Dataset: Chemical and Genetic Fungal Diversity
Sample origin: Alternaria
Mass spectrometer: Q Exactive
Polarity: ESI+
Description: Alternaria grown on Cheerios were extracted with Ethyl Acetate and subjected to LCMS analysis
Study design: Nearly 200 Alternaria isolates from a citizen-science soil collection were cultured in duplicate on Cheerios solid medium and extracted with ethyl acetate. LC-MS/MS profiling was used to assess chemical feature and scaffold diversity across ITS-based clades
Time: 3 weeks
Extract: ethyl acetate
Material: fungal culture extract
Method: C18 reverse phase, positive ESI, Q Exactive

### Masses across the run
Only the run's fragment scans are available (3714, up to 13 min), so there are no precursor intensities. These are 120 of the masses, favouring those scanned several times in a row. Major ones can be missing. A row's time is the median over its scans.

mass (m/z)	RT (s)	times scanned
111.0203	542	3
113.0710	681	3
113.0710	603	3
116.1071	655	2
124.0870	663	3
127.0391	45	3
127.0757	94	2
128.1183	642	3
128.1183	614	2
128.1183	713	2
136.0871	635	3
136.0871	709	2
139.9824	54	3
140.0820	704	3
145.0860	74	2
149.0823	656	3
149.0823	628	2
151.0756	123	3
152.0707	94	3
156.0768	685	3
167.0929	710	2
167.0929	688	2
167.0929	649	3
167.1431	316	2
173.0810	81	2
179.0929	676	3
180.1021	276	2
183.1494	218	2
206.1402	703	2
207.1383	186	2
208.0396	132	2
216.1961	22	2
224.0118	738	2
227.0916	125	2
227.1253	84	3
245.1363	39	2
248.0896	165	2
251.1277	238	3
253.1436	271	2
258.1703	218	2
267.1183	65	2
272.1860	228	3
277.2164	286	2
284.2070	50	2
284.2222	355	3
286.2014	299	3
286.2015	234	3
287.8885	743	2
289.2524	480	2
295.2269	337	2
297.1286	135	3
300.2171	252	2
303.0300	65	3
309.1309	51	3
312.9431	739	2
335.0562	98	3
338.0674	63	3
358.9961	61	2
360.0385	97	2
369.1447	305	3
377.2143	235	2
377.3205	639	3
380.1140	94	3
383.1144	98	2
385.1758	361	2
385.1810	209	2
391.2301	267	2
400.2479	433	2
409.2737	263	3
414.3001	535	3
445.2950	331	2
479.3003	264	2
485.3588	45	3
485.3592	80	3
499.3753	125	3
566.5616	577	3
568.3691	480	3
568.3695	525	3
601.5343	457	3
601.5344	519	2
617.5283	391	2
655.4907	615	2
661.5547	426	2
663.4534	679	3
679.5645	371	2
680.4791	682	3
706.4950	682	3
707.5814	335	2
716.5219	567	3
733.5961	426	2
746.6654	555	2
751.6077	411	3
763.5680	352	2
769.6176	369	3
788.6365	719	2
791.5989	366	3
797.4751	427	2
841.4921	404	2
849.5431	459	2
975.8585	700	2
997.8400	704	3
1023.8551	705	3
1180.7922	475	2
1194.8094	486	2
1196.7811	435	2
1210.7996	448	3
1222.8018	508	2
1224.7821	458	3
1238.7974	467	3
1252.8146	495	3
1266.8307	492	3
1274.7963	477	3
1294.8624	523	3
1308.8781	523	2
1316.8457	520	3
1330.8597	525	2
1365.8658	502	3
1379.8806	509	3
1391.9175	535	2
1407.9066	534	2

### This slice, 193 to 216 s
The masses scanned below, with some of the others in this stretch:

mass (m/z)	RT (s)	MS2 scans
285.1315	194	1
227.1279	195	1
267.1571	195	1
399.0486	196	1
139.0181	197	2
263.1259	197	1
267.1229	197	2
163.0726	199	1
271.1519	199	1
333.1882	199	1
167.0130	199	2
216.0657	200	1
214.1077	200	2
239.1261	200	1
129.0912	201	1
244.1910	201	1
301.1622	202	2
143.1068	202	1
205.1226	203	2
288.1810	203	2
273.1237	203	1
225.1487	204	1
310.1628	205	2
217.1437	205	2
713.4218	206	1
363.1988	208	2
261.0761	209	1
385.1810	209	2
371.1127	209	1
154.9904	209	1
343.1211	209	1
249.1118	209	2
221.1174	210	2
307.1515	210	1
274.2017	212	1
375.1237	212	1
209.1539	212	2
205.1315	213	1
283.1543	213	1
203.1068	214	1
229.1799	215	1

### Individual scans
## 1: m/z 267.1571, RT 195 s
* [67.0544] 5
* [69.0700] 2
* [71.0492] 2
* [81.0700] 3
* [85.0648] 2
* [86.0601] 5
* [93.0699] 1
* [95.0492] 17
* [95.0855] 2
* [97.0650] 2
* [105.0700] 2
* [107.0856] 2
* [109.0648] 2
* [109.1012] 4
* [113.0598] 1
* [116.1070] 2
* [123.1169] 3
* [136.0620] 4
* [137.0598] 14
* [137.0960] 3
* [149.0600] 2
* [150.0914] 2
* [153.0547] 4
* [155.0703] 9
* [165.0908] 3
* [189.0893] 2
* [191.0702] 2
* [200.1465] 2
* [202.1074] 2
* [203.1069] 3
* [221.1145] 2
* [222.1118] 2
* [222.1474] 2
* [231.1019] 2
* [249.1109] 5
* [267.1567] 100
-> Precursor loses C2H6O to 221.1145. Best ion formula, uncertain: C13H24NaO4+. Another ion of the same compound would help confirm this. Confidence 0.65.

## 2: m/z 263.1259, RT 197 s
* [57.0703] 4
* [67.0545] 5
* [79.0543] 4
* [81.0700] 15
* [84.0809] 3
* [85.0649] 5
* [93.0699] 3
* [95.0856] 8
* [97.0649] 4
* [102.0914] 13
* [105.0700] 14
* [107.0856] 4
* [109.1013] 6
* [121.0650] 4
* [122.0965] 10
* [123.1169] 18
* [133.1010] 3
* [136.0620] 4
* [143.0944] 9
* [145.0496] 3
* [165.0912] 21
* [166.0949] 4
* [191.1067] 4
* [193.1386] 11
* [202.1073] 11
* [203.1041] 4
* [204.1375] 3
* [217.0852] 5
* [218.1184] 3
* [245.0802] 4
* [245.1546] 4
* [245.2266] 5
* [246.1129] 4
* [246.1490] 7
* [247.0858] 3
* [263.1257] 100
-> Precursor loses C2H6O to 217.0852, C2H4O2 to 203.1041. Low-mass fragments fit 122.0965 C8H12N+, 105.0700 C8H9+, 102.0914 C5H12NO+, 95.0856 C7H11+, 81.0700 C6H9+. Formula: undetermined. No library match.

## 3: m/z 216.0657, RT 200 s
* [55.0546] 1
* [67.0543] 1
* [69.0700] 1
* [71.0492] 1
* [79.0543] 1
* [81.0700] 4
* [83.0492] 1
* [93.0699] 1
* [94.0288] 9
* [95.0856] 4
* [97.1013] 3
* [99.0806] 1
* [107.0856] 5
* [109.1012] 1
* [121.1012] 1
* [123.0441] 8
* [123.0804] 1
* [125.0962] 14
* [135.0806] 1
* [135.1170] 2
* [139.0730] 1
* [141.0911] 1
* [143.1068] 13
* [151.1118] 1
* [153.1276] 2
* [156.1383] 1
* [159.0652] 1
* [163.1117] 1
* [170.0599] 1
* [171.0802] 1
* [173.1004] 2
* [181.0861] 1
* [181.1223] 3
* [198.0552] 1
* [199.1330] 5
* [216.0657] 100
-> Low-mass fragments fit 141.0911 C8H13O2+, 123.0441 C7H7O2+, 94.0288 C5H4NO+, 79.0543 C6H7+, 67.0543 C5H7+. Formula: undetermined. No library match.

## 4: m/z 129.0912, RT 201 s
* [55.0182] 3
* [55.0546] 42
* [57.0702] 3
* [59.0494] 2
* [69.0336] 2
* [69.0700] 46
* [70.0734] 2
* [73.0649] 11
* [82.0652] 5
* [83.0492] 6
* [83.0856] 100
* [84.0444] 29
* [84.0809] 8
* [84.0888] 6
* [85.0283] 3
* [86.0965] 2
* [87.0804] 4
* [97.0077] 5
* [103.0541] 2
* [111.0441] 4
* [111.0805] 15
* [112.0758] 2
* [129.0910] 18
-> Precursor loses H2O to 111.0805, CH2O2 to 83.0856, C2H4O2 to 69.0700. Ion C7H13O2+, likely [M+H]+ of C7H12O2; structure open. Confidence 0.88.

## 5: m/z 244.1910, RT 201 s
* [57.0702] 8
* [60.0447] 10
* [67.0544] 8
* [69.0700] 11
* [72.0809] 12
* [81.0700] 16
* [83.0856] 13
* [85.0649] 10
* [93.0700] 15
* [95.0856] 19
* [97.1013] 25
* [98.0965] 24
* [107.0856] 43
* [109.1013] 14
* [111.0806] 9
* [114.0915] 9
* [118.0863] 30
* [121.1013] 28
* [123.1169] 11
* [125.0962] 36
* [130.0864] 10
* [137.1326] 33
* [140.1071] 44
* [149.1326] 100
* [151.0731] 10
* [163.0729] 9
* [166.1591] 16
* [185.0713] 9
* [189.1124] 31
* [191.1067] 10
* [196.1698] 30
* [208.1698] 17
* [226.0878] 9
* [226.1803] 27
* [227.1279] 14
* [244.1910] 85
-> The ion is C13H26NO3+. Confidence 0.99.

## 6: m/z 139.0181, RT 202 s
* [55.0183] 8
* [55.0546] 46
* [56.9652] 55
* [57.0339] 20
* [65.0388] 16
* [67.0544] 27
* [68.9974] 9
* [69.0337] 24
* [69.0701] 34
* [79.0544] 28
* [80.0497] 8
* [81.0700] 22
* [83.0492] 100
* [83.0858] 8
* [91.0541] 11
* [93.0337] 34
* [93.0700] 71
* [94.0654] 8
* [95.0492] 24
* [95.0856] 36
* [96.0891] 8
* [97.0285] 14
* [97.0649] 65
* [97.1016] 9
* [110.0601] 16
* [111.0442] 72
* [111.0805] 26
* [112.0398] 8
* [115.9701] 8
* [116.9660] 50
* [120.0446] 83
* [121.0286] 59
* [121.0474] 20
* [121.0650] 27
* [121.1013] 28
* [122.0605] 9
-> Low-mass fragments fit 65.0388 C5H5+. Formula: undetermined. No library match.

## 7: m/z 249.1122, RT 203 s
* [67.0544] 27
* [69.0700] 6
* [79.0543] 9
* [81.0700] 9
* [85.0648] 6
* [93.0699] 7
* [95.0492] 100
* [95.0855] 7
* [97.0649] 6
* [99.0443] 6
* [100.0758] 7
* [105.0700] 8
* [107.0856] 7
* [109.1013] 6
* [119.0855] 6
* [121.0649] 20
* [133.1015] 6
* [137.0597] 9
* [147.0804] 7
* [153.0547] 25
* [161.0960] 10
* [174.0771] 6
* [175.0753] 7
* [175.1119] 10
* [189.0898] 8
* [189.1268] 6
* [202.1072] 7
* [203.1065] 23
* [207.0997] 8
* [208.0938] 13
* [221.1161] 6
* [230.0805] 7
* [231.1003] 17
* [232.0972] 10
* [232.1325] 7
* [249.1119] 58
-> The ion is C14H17O4+. Confidence 1.00.
Structure candidates for C14H16O4 [M+H]+, most likely first: Sorbicillinol, CC=CC=CC(=O)C1=CC(C)(O)C(=O)C(C)=C1O: 0.13; CC=CC=CC(=O)C=CC1(C)OC(=O)C(C)=C1O (in silico): 0.05; other: 0.82

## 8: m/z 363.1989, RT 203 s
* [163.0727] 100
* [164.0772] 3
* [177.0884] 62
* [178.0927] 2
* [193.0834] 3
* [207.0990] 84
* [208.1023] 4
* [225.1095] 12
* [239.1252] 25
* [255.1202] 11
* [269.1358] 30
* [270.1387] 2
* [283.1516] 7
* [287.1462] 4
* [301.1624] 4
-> Ion C13H27N6O6+, likely [M+H]+ of C13H26N6O6; structure open. Confidence 0.94. Likely class: Organonitrogen compounds.
Structure candidates for C13H26N6O6 [M+H]+, most likely first: COCN(CO)c1nc(N(CO)COC)nc(N(COC)COC)n1: 0.46; COCN(COC)c1nc(N(CO)CO)nc(N(COC)COC)n1: 0.23; other: 0.31

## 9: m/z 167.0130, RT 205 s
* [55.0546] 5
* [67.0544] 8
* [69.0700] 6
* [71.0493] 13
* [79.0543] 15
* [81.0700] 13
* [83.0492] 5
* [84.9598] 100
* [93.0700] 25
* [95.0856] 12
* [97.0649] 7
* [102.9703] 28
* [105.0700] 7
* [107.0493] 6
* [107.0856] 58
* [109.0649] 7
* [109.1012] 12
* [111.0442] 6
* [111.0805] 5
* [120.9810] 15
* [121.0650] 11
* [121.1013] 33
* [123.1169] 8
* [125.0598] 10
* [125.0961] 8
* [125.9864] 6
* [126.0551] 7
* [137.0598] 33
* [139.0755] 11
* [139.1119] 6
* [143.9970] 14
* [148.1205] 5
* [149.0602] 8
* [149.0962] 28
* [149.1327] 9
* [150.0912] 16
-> Reads as inorganic or metal-containing ion. A better scan would help confirm this. Confidence 0.78.

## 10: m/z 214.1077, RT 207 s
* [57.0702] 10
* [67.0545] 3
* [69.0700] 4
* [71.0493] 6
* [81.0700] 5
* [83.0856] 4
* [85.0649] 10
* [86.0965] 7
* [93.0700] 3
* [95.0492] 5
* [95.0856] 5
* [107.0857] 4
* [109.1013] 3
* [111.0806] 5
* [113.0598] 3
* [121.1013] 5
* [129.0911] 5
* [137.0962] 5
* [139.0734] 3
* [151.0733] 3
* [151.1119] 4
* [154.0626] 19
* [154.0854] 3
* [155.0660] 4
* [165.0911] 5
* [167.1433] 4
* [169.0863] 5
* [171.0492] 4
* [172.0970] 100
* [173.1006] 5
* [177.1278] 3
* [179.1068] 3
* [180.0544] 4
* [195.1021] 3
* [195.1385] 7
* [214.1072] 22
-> The ion is C10H16NO4+. Confidence 1.00.

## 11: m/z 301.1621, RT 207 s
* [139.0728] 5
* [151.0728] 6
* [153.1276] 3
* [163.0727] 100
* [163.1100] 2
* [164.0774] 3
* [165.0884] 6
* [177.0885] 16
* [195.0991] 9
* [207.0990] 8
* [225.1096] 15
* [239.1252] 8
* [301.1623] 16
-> Ion C11H21N6O4+, likely [M+H]+ of C11H20N6O4; structure open. Confidence 0.94.
Structure candidates, most likely first: COCNc1nc(N(CO)COC)nc(N(CO)COC)n1 as [M+H-H2O]+: 0.18; COCNc1nc(NC(C)=O)nc(N(COC)COC)n1 as [M+H]+: 0.07; COCN(CO)c1nc(NCO)nc(N(COC)COC)n1 as [M+H-H2O]+: 0.06; COCNc1nc(N(C)COC)nc(N(C=O)COC)n1 as [M+H]+: 0.04; other: 0.65

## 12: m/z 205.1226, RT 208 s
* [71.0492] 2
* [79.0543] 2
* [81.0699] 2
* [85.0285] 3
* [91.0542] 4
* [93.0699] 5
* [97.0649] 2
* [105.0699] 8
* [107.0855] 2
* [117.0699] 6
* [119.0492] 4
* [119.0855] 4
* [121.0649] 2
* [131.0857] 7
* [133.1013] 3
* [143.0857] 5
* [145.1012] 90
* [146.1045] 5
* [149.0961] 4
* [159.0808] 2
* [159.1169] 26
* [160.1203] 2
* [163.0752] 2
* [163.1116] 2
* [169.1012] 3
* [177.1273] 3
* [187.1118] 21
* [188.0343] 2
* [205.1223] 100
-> The ion is C13H17O2+. Confidence 1.00.

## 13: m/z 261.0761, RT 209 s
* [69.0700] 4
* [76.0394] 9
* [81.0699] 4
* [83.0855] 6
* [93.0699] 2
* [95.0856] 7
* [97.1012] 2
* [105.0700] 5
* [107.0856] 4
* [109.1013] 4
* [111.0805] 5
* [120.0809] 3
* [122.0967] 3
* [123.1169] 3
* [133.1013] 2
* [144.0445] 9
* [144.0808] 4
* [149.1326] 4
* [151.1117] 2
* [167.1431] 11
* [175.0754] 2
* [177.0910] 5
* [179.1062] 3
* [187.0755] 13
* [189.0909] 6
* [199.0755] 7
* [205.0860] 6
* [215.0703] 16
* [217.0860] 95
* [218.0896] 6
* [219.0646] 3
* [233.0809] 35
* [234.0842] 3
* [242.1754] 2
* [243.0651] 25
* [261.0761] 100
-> Ion C14H13O5+, likely [M+H]+ of C14H12O5; structure open. Confidence 0.86.
Structure candidates, most likely first: 1-deoxyrubralactone, COc1cc(O)c2c(=O)oc3c(c2c1)C(C)CC3=O as [M+H]+: 0.18; Alternarienonic acid, COc1cc(O)c(C(=O)O)c(C2=C(C)CC(O)C2=O)c1 as [M+H-H2O]+: 0.07; other: 0.75

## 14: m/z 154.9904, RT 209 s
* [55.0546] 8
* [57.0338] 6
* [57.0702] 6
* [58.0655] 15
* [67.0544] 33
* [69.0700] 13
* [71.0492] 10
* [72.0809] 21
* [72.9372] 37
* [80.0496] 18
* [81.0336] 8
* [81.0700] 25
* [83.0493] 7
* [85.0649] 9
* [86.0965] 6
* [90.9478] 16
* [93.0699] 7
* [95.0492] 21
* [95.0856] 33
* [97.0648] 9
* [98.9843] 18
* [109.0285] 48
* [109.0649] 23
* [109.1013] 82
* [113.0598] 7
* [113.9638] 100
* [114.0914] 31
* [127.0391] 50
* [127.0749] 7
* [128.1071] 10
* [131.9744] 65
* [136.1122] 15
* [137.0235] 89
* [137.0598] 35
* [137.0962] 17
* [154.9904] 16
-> Probably not a sample metabolite as such: iron adduct ion, FeC4H7N2O+. Confidence 0.93.

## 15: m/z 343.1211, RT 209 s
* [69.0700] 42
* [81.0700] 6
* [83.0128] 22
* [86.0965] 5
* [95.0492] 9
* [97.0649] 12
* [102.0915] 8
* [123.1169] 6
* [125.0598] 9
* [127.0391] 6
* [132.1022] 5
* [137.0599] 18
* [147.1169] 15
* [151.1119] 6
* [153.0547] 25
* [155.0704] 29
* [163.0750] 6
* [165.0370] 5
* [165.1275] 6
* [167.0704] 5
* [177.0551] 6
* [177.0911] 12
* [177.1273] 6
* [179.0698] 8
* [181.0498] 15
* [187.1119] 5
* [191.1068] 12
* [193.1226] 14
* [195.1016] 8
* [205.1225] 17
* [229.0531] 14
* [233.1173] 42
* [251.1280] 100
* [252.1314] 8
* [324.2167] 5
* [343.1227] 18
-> Ion C16H23O6S+, likely [M+H]+ of C16H22O6S; structure open. Confidence 0.78.

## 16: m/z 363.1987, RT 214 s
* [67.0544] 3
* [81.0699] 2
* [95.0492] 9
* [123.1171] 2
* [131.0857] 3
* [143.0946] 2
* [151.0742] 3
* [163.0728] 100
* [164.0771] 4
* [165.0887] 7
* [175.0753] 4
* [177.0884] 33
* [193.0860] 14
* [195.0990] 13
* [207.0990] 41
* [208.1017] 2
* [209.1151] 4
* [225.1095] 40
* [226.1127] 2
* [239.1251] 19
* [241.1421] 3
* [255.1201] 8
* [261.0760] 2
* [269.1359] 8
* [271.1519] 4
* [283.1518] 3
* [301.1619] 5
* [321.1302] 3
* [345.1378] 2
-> Ion C13H27N6O6+, likely [M+H]+ of C13H26N6O6; structure open. Confidence 0.90. Likely class: Organonitrogen compounds.
Structure candidates for C13H26N6O6 [M+H]+, most likely first: COCN(CO)c1nc(N(CO)COC)nc(N(COC)COC)n1: 0.46; COCN(COC)c1nc(N(CO)CO)nc(N(COC)COC)n1: 0.23; other: 0.31

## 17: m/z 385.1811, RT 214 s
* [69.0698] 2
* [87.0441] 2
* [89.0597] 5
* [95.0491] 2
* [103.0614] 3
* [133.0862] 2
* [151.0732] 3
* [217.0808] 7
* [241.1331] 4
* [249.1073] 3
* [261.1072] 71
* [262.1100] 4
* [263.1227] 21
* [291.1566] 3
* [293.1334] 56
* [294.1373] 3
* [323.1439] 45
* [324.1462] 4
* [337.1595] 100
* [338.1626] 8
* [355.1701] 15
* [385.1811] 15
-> Elutes with scan 8, and the two masses fit one molecule, C13H26N6O6, as [M+H]+ there and [M+Na]+ here. So this ion is probably C13H26N6NaO6+.
Structure candidates for C13H26N6O6 [M+Na]+, most likely first: COCN(COC)c1nc(N(CO)CO)nc(N(COC)COC)n1: 0.32; COCN(CO)c1nc(N(CO)COC)nc(N(COC)COC)n1: 0.12; other: 0.56

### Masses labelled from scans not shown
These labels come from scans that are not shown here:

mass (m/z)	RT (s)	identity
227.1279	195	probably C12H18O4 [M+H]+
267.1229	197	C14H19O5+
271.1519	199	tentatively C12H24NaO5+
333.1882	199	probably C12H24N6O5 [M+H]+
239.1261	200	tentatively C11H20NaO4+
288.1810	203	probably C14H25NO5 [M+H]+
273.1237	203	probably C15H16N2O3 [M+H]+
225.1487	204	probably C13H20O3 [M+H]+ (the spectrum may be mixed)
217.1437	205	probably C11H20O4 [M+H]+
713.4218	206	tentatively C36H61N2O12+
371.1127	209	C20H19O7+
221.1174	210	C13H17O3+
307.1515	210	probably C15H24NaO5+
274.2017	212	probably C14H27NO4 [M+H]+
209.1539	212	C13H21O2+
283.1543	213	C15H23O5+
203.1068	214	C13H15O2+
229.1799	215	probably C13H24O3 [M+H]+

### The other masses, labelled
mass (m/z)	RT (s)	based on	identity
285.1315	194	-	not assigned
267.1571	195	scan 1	tentatively C13H24NaO4+
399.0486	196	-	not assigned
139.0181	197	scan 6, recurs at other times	not assigned (perhaps background, or a peak's tail)
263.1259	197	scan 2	not assigned
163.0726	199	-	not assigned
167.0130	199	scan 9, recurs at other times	probably an inorganic or metal-containing ion (perhaps background, or a peak's tail)
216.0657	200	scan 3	not assigned
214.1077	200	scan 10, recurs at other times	C10H16NO4+ (perhaps background, or a peak's tail)
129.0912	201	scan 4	probably C7H12O2 [M+H]+
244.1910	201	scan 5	C13H26NO3+
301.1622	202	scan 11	probably C11H20N6O4 [M+H]+
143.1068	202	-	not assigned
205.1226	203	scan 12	C13H17O2+
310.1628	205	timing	probably [M+Na]+ of the molecule that gives 288.1810 (C14H25NO5)
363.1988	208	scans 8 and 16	probably C13H26N6O6 [M+H]+
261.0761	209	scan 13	probably C14H12O5 [M+H]+
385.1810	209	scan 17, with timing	probably [M+Na]+ of the molecule that gives 363.1988 (C13H26N6O6)
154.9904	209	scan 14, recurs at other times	probably an iron adduct ion (perhaps background, or a peak's tail)
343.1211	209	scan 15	probably C16H22O6S [M+H]+
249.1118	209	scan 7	C14H17O4+
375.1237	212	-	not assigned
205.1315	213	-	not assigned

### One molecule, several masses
- At 203 s, 2 masses probably come from one molecule, C14H25NO5: 288.1810 [M+H]+ and 310.1628 [M+Na]+.
- At 208 s, 2 masses probably come from one molecule, C13H26N6O6: 363.1988 [M+H]+ and 385.1810 [M+Na]+.